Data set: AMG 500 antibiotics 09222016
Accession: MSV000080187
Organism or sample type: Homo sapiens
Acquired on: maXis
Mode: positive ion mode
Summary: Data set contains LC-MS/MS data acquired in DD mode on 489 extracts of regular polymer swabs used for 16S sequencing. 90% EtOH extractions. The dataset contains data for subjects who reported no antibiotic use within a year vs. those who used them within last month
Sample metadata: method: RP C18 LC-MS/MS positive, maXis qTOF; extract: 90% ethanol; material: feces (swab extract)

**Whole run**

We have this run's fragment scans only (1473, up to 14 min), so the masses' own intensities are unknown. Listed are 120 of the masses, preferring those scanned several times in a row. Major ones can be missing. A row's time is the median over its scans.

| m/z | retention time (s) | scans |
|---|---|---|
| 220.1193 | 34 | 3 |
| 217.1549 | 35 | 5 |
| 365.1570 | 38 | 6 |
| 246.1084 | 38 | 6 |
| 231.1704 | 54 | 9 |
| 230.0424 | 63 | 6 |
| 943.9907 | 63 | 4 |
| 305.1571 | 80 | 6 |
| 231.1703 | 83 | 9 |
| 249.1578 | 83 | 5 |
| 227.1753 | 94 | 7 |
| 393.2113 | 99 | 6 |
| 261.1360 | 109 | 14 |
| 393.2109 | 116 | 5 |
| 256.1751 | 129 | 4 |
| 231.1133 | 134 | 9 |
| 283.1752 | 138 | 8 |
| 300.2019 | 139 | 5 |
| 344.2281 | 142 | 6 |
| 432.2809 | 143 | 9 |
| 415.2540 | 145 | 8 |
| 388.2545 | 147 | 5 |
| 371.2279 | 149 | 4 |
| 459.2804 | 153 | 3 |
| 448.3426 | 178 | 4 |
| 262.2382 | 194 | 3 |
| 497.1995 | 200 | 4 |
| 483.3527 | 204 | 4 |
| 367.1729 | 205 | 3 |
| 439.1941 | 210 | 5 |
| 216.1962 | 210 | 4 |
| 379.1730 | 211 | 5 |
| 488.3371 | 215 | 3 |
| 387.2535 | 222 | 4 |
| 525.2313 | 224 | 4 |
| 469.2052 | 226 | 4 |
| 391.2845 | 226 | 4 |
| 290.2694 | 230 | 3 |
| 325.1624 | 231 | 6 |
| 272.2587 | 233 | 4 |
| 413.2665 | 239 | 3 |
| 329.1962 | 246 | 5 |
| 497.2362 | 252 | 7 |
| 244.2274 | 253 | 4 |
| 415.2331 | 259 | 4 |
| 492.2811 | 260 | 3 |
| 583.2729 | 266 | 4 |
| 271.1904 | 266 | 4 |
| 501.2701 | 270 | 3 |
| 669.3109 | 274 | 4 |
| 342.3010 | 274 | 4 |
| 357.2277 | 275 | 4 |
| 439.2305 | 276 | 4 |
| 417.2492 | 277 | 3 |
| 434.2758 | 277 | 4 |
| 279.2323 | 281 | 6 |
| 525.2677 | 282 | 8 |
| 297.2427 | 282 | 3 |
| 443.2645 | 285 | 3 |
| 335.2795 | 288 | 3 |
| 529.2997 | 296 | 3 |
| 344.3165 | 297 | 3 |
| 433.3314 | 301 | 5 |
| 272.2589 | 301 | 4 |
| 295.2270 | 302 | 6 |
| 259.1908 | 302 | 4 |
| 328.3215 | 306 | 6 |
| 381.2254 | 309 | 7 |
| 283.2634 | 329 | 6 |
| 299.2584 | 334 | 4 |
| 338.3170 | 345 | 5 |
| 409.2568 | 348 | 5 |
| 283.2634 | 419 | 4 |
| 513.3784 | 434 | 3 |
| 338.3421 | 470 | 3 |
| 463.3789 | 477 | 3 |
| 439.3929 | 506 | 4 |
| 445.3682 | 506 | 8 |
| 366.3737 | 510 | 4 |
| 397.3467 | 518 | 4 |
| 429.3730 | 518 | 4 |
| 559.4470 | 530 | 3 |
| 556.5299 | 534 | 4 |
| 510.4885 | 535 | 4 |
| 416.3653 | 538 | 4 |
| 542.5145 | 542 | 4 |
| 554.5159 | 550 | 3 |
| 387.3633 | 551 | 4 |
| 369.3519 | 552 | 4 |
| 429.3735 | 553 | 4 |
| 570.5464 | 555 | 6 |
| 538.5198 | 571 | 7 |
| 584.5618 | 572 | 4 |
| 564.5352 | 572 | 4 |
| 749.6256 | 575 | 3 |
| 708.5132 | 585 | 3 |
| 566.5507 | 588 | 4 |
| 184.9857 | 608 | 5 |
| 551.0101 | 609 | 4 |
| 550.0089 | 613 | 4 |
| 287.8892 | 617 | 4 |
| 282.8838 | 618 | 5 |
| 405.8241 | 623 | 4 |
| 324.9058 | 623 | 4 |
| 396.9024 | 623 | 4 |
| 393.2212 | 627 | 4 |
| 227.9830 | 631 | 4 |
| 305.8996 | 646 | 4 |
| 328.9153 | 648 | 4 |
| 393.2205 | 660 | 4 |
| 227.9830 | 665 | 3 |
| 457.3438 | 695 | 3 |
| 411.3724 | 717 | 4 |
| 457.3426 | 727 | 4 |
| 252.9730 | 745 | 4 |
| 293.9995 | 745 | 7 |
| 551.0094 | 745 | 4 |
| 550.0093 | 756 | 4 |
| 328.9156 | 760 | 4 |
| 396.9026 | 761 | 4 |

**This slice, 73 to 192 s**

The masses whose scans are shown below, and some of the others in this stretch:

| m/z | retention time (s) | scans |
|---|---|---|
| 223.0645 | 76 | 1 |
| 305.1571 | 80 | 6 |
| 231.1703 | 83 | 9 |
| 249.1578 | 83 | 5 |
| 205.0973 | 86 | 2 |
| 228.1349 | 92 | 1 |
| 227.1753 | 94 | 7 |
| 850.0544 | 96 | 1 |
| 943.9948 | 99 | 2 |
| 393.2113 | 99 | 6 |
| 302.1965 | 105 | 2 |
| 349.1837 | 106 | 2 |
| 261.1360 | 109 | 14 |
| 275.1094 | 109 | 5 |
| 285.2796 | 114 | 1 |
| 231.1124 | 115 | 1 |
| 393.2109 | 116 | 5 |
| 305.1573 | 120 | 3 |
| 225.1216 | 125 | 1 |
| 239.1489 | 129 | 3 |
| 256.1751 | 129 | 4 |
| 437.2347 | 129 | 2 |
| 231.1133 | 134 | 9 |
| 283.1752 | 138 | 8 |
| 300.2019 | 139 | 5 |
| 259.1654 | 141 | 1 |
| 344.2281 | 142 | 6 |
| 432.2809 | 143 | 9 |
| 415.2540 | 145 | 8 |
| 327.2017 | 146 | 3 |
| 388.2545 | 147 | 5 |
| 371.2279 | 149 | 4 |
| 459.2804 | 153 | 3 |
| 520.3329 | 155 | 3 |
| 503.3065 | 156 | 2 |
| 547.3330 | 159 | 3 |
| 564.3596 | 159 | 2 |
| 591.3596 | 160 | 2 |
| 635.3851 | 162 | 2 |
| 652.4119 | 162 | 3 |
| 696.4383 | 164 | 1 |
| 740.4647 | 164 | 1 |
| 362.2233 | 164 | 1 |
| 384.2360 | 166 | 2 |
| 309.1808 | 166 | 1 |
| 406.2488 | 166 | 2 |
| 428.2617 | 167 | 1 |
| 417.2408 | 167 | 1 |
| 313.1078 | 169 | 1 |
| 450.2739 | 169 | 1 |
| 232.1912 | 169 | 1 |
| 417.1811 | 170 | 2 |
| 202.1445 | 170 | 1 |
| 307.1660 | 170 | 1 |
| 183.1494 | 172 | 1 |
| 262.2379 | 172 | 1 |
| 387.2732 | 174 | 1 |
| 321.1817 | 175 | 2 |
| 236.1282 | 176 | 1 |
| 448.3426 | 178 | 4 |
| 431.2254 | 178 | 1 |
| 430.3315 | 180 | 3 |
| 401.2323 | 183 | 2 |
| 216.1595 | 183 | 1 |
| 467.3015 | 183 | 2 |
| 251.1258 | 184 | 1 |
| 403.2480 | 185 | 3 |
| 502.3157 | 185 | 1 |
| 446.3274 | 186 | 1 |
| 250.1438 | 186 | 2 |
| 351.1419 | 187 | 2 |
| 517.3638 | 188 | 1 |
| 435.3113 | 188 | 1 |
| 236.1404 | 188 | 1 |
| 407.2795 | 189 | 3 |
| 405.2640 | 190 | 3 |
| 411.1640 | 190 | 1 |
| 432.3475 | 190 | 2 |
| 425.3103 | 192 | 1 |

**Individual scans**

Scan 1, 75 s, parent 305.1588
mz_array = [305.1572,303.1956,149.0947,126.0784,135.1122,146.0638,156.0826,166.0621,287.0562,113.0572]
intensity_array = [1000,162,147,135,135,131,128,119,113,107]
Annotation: Small ions: 135.1122 C5H15N2O2+. Formula: undetermined. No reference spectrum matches.

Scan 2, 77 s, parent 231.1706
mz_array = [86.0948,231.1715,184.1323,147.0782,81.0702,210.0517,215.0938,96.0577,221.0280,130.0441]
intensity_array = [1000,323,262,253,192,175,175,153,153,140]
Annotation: Likely formula C11H22N2O3 ([M+H]+, ion C11H23N2O3+). Some main peaks are unassigned, so the spectrum may be mixed.

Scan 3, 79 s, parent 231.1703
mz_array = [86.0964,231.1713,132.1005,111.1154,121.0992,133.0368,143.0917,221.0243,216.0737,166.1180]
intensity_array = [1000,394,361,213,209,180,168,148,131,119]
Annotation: Likely formula C11H22N2O3 ([M+H]+, ion C11H23N2O3+).

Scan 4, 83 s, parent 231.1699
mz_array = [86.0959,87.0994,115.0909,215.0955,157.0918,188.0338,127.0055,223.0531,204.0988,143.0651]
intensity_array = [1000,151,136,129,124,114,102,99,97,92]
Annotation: Likely formula C11H22N2O3 ([M+H]+, ion C11H23N2O3+). Likely class: Carboxylic acids and derivatives. This scan alone may not settle the call.
Annotated peaks: 86.0959 C5H12N+

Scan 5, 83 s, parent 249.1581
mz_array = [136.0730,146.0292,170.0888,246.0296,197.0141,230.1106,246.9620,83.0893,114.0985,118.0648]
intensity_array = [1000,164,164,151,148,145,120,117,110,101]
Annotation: Best ion formula, uncertain: C12H22N2NaO2+. This scan alone may not settle the call.

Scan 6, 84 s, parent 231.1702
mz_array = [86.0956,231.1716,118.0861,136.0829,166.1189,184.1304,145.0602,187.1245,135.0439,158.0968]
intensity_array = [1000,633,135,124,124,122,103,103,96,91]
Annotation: Small ions: 145.0602 C5H9N2O3+, 118.0861 C5H12NO2+. Formula: undetermined. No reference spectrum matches.

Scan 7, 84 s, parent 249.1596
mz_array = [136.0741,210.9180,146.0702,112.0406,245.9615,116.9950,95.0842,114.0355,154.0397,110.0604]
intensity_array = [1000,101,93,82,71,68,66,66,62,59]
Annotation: Best ion formula, uncertain: C14H21N2O2+. Possibly formed in the source. Some main peaks are unassigned, so the spectrum may be mixed.

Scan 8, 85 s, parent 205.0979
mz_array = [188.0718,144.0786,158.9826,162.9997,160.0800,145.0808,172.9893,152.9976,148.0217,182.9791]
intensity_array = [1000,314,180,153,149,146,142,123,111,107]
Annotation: The ion is C11H13N2O2+.

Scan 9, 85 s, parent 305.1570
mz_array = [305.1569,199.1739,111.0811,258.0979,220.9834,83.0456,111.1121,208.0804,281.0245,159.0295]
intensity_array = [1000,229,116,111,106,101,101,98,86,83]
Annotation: Best ion formula, uncertain: C12H26NaO7+. This ion alone may not settle the call.

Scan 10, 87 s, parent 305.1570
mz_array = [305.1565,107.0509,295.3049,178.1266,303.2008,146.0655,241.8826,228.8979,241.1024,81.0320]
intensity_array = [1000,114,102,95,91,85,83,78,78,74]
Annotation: Best ion formula, uncertain: C12H26NaO7+. This ion alone may not settle the call.

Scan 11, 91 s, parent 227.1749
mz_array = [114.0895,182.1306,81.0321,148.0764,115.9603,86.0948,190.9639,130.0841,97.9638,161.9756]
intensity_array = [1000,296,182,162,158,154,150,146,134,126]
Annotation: The ion is C12H23N2O2+. This scan alone may not settle the call. Some main peaks are unassigned, so the spectrum may be mixed.

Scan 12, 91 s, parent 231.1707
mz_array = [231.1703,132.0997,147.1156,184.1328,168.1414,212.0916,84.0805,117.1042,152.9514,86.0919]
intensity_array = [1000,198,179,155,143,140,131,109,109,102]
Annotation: Best ion formula, uncertain: C11H23N2O3+.

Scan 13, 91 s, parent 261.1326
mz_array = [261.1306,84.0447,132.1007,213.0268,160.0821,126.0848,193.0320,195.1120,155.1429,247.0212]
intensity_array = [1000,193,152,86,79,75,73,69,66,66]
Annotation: Small ions: 155.1429 C10H19O+, 84.0447 C4H6NO+. Commonly read as 84.0447 (glutamate or glutamine fragment), though other structures fit. Formula: undetermined. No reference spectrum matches.

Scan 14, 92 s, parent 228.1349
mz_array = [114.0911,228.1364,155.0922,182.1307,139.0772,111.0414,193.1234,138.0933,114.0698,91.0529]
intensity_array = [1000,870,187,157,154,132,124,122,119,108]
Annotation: Small ions: 114.0911 C6H12NO+. Formula: undetermined. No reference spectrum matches.

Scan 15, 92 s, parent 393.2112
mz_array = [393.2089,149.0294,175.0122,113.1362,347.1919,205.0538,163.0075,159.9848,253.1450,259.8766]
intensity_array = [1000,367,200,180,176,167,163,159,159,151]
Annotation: Best ion formula, uncertain: C16H34NaO9+. This ion alone may not settle the call.

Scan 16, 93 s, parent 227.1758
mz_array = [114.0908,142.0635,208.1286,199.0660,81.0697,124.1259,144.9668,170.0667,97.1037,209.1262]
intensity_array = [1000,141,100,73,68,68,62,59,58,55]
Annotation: Best ion formula, uncertain: C12H23N2O2+.
Annotated peaks: 81.0697 C6H9+; 114.0908 C6H12NO+

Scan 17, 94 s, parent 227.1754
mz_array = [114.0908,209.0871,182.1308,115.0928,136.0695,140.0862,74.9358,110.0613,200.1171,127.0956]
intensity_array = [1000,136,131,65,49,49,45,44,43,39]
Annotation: Best ion formula, uncertain: C12H23N2O2+.
Annotated peaks: 114.0908 C6H12NO+

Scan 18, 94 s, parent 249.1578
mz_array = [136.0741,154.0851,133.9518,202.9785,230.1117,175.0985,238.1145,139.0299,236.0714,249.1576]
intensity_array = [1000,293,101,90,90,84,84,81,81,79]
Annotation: The ion is C12H22N2NaO2+. This scan alone may not settle the call.

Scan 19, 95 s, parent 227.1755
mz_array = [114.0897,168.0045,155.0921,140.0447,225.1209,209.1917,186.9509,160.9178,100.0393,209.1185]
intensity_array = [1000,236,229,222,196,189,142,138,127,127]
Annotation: Best ion formula, uncertain: C12H23N2O2+. Some main peaks are unassigned, so the spectrum may be mixed.

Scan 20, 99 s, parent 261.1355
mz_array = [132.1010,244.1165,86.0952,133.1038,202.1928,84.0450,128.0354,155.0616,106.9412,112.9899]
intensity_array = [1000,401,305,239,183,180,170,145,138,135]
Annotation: Formula: undetermined. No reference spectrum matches.

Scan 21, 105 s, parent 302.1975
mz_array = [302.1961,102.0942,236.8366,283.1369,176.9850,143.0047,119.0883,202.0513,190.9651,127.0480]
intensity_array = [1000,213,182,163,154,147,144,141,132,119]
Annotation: Best ion formula, uncertain: C15H28NO5+. This scan alone may not settle the call. Some main peaks are unassigned, so the spectrum may be mixed.

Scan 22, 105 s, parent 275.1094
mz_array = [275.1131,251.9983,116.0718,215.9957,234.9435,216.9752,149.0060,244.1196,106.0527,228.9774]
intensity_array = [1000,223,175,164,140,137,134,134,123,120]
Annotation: Formula: undetermined. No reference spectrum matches.

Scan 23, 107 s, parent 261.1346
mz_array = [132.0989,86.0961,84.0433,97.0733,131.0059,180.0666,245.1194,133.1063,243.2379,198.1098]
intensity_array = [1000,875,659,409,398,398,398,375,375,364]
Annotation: Small ions: 86.0961 C5H12N+. Commonly read as 86.0961 (leucine or isoleucine immonium), though other structures fit. Formula: undetermined. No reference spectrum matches.

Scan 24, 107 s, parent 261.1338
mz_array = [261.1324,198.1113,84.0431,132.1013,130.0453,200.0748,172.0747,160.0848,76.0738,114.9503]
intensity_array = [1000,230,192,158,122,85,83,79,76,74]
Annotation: Formula: undetermined. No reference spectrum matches.

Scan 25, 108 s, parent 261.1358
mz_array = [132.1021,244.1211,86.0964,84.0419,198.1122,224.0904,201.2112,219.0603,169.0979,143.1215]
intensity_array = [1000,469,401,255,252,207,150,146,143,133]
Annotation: Small ions: 132.1021 C6H14NO2+, 86.0964 C5H12N+. Commonly read as 86.0964 (leucine or isoleucine immonium), though other structures fit. Formula: undetermined. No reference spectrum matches.

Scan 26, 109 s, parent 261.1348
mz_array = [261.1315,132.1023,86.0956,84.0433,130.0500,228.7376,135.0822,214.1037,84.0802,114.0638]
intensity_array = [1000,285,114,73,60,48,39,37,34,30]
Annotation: Small ions: 84.0802 C5H10N+. Formula: undetermined. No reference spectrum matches.

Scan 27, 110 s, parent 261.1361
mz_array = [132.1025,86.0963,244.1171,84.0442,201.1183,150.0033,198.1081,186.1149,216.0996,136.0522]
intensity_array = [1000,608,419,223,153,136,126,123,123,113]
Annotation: Small ions: 86.0963 C5H12N+, 84.0442 C4H6NO+. Commonly read as 86.0963 (leucine or isoleucine immonium), 84.0442 (glutamate or glutamine fragment), though other structures fit. Formula: undetermined. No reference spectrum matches.

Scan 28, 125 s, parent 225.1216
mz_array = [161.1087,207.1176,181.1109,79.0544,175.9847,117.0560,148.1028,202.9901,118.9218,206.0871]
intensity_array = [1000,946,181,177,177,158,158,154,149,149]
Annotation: Small ions: 79.0544 C6H7+. Formula: undetermined. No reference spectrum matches.

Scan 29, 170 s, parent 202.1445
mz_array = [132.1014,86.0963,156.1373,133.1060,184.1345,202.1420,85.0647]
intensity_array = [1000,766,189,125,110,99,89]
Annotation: Likely formula C10H19NO3 ([M+H]+, ion C10H20NO3+).
Annotated peaks: 85.0647 C5H9O+; 86.0963 C5H12N+; 132.1014 C6H14NO2+ loss of C4H6O; 156.1373 C9H18NO+ loss of CH2O2; 202.1420 precursor
Chance of each structure for C10H19NO3 [M+H]+: 3-methyl-2-(2-methylpropanoylamino)pentanoic acid, CCC(C)C(NC(=O)C(C)C)C(=O)O (0.06); C4:0 N-Acyl Leucine, CCCC(=O)NC(CC(C)C)C(=O)O (0.04); none of these (0.90)

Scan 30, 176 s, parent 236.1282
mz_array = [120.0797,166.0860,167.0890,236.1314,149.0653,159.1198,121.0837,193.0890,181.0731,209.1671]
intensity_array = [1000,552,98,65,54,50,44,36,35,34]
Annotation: [M+H]+ of C13H17NO3; a weak lead is Phe-C4:0, CCCC(=O)NC(Cc1ccccc1)C(=O)O or something close to it. The call may need more than this one scan.
Annotated peaks: 120.0797 C8H10N+; 166.0860 C9H12NO2+ loss of C4H6O
Chance of each structure for C13H17NO3 [M+H]+: Phe-C4:0, CCCC(=O)NC(Cc1ccccc1)C(=O)O (0.12); 2-(2-methylpropanoylamino)-3-phenylpropanoic acid, CC(C)C(=O)NC(Cc1ccccc1)C(=O)O (0.04); none of these (0.84)

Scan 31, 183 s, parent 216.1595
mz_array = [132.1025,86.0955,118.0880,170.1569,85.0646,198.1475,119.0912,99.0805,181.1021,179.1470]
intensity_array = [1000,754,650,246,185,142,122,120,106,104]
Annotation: Best ion formula, uncertain: C11H22NO3+. The call may need more than this one scan.
Annotated peaks: 85.0646 C5H9O+; 86.0955 C5H12N+; 99.0805 C6H11O+; 132.1025 C6H14NO2+ loss of C5H8O; 198.1475 C11H20NO2+ loss of H2O

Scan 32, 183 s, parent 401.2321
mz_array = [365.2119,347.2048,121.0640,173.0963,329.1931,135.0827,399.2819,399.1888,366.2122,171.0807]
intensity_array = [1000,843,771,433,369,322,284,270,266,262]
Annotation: Likely formula C24H32O5 ([M+H]+, ion C24H33O5+).

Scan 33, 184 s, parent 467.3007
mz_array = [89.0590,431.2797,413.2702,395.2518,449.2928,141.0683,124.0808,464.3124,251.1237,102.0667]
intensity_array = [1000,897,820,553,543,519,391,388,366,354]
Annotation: Small ions: 89.0590 C4H9O2+. Commonly read as 89.0590 (polyethylene glycol unit), though other structures fit. Formula: undetermined. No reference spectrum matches.

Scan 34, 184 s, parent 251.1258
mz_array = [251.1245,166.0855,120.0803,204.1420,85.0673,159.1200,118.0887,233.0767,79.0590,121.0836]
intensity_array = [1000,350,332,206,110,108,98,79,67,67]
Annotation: Small ions: 120.0803 C8H10N+. Commonly read as 120.0803 (phenylalanine immonium), though other structures fit. Formula: undetermined. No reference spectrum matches.

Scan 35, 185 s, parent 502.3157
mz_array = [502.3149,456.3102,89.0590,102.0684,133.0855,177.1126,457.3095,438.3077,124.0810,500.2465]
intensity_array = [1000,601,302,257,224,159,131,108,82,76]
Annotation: Precursor loses CH2O2 to 456.3102. Small ions: 133.0855 C6H13O3+, 89.0590 C4H9O2+. Commonly read as 133.0855 (polyethylene glycol unit), 89.0590 (polyethylene glycol unit), though other structures fit. Formula: undetermined. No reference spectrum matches.

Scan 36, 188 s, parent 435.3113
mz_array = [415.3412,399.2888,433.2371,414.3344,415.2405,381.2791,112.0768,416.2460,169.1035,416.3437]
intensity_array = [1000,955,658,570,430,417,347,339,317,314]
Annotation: Best ion formula, uncertain: C26H43O5+. Some main peaks are unassigned, so the spectrum may be mixed.

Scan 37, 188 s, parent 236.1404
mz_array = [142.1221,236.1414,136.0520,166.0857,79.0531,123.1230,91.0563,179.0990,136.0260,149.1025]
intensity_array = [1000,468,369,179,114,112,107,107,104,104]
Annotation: Small ions: 142.1221 C8H16NO+. Formula: undetermined. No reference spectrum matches.

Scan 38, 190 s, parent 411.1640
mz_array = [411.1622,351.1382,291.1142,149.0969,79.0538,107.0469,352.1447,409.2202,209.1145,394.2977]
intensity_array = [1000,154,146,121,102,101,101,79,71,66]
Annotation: Best ion formula, uncertain: C18H28NaO9+. This scan alone may not settle the call.

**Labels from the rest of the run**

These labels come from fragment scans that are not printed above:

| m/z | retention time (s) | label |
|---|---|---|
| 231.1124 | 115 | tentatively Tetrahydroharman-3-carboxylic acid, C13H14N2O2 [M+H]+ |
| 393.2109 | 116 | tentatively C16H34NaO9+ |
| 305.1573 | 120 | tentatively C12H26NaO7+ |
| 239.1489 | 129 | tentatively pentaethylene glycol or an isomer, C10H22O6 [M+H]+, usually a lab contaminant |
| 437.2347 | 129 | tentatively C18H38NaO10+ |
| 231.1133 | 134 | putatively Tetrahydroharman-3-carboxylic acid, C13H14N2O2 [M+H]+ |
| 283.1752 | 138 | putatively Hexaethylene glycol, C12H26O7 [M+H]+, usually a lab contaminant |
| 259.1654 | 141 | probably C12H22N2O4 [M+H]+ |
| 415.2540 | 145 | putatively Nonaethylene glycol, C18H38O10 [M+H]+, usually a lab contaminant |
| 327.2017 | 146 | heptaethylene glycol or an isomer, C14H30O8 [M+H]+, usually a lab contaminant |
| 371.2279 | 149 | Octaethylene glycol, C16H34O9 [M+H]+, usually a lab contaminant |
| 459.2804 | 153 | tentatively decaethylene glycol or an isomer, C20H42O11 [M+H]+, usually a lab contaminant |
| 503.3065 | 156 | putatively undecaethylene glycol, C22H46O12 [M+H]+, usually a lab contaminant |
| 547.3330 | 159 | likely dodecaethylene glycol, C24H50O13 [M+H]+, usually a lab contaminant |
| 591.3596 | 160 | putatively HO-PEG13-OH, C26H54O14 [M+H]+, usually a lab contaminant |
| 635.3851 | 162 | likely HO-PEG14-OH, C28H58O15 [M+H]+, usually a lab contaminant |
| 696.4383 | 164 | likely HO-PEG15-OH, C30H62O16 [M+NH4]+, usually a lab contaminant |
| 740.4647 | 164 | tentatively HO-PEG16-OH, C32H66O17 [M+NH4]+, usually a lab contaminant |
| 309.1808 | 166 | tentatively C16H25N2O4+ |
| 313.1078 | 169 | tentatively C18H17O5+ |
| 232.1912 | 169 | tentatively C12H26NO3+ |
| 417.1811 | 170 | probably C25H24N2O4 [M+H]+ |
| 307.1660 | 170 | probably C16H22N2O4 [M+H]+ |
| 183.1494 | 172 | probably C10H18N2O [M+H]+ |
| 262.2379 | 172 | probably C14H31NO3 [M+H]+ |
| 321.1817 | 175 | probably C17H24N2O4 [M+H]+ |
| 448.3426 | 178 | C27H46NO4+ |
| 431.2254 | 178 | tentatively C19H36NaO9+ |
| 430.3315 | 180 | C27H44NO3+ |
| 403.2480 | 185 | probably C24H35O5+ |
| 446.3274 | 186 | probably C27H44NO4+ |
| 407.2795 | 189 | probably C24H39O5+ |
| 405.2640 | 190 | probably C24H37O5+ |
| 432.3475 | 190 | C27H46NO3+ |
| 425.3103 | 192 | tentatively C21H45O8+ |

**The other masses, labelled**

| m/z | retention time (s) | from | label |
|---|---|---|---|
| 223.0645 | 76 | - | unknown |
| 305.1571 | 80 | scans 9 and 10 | tentatively C12H26NaO7+ |
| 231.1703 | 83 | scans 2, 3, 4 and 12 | probably C11H22N2O3 [M+H]+ (the spectrum may be mixed) |
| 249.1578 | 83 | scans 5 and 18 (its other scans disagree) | tentatively C12H22N2NaO2+ |
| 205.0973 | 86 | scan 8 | probably C11H13N2O2+ |
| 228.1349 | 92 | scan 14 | unknown |
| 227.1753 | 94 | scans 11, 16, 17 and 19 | probably C12H23N2O2+ (the spectrum may be mixed) |
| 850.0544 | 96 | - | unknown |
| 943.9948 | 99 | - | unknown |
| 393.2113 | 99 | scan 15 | tentatively C16H34NaO9+ |
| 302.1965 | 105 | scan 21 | tentatively C15H28NO5+ (the spectrum may be mixed) |
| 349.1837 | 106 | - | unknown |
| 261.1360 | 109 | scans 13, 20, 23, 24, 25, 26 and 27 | unknown |
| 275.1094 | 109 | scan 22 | unknown |
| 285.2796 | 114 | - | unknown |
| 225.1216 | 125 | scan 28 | unknown |
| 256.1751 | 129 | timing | probably [M+NH4]+ of the molecule that gives 239.1489 (tentatively pentaethylene glycol or an isomer), usually a lab contaminant |
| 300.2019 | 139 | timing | probably [M+NH4]+ of the molecule that gives 283.1752 (putatively Hexaethylene glycol), usually a lab contaminant |
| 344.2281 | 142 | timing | probably [M+NH4]+ of the molecule that gives 327.2017 (heptaethylene glycol or an isomer), usually a lab contaminant |
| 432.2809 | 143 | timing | probably [M+NH4]+ of the molecule that gives 415.2540 (putatively Nonaethylene glycol), usually a lab contaminant |
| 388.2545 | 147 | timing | probably [M+NH4]+ of the molecule that gives 371.2279 (Octaethylene glycol), usually a lab contaminant |
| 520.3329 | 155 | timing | probably [M+NH4]+ of the molecule that gives 503.3065 (putatively undecaethylene glycol), usually a lab contaminant |
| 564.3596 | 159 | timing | probably [M+NH4]+ of the molecule that gives 547.3330 (likely dodecaethylene glycol), usually a lab contaminant |
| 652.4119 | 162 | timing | probably [M+NH4]+ of the molecule that gives 635.3851 (likely HO-PEG14-OH), usually a lab contaminant |
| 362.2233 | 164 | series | probably a PEG-type polymer or detergent, one of a series 44.026 Da apart in neutral mass |
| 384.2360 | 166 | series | probably a PEG-type polymer or detergent, one of a series 44.026 Da apart in neutral mass |
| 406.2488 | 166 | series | probably a PEG-type polymer or detergent, one of a series 44.026 Da apart in neutral mass |
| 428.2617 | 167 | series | probably a PEG-type polymer or detergent, one of a series 44.026 Da apart in neutral mass |
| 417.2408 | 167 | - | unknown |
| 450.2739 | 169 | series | probably a PEG-type polymer or detergent, one of a series 44.026 Da apart in neutral mass |
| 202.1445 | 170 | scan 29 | probably C10H19NO3 [M+H]+ |
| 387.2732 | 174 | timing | probably [2M+Na]+ of the molecule that gives 183.1494 (C10H18N2O) |
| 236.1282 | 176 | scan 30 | tentatively Phe-C4:0 or an isomer, C13H17NO3 [M+H]+ |
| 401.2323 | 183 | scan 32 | probably C24H32O5 [M+H]+ |
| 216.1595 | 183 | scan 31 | tentatively C11H22NO3+ |
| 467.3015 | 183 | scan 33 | unknown |
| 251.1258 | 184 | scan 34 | unknown |
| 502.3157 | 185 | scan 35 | unknown |
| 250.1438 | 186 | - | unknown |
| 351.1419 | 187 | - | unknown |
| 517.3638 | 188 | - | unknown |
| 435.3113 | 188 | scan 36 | tentatively C26H43O5+ (the spectrum may be mixed) |
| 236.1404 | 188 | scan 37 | unknown |
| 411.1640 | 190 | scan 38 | tentatively C18H28NaO9+ |

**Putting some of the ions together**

- At 129 s, 2 masses probably come from one molecule, tentatively pentaethylene glycol or an isomer (C10H22O6), usually a lab contaminant: 239.1489 [M+H]+ and 256.1751 [M+NH4]+.
- At 138 s, 2 masses probably come from one molecule, putatively Hexaethylene glycol (C12H26O7), usually a lab contaminant: 283.1752 [M+H]+ and 300.2019 [M+NH4]+.
- At 145 s, 2 masses probably come from one molecule, putatively Nonaethylene glycol (C18H38O10), usually a lab contaminant: 415.2540 [M+H]+ and 432.2809 [M+NH4]+.
- At 146 s, 2 masses probably come from one molecule, heptaethylene glycol or an isomer (C14H30O8), usually a lab contaminant: 327.2017 [M+H]+ and 344.2281 [M+NH4]+.
- At 149 s, 2 masses probably come from one molecule, Octaethylene glycol (C16H34O9), usually a lab contaminant: 371.2279 [M+H]+ and 388.2545 [M+NH4]+.
- At 156 s, 2 masses probably come from one molecule, putatively undecaethylene glycol (C22H46O12), usually a lab contaminant: 503.3065 [M+H]+ and 520.3329 [M+NH4]+.
- At 159 s, 2 masses probably come from one molecule, likely dodecaethylene glycol (C24H50O13), usually a lab contaminant: 547.3330 [M+H]+ and 564.3596 [M+NH4]+.
- At 162 s, 2 masses probably come from one molecule, likely HO-PEG14-OH (C28H58O15), usually a lab contaminant: 635.3851 [M+H]+ and 652.4119 [M+NH4]+.
- At 172 s, 2 masses probably come from one molecule, C10H18N2O: 183.1494 [M+H]+ and 387.2732 [2M+Na]+.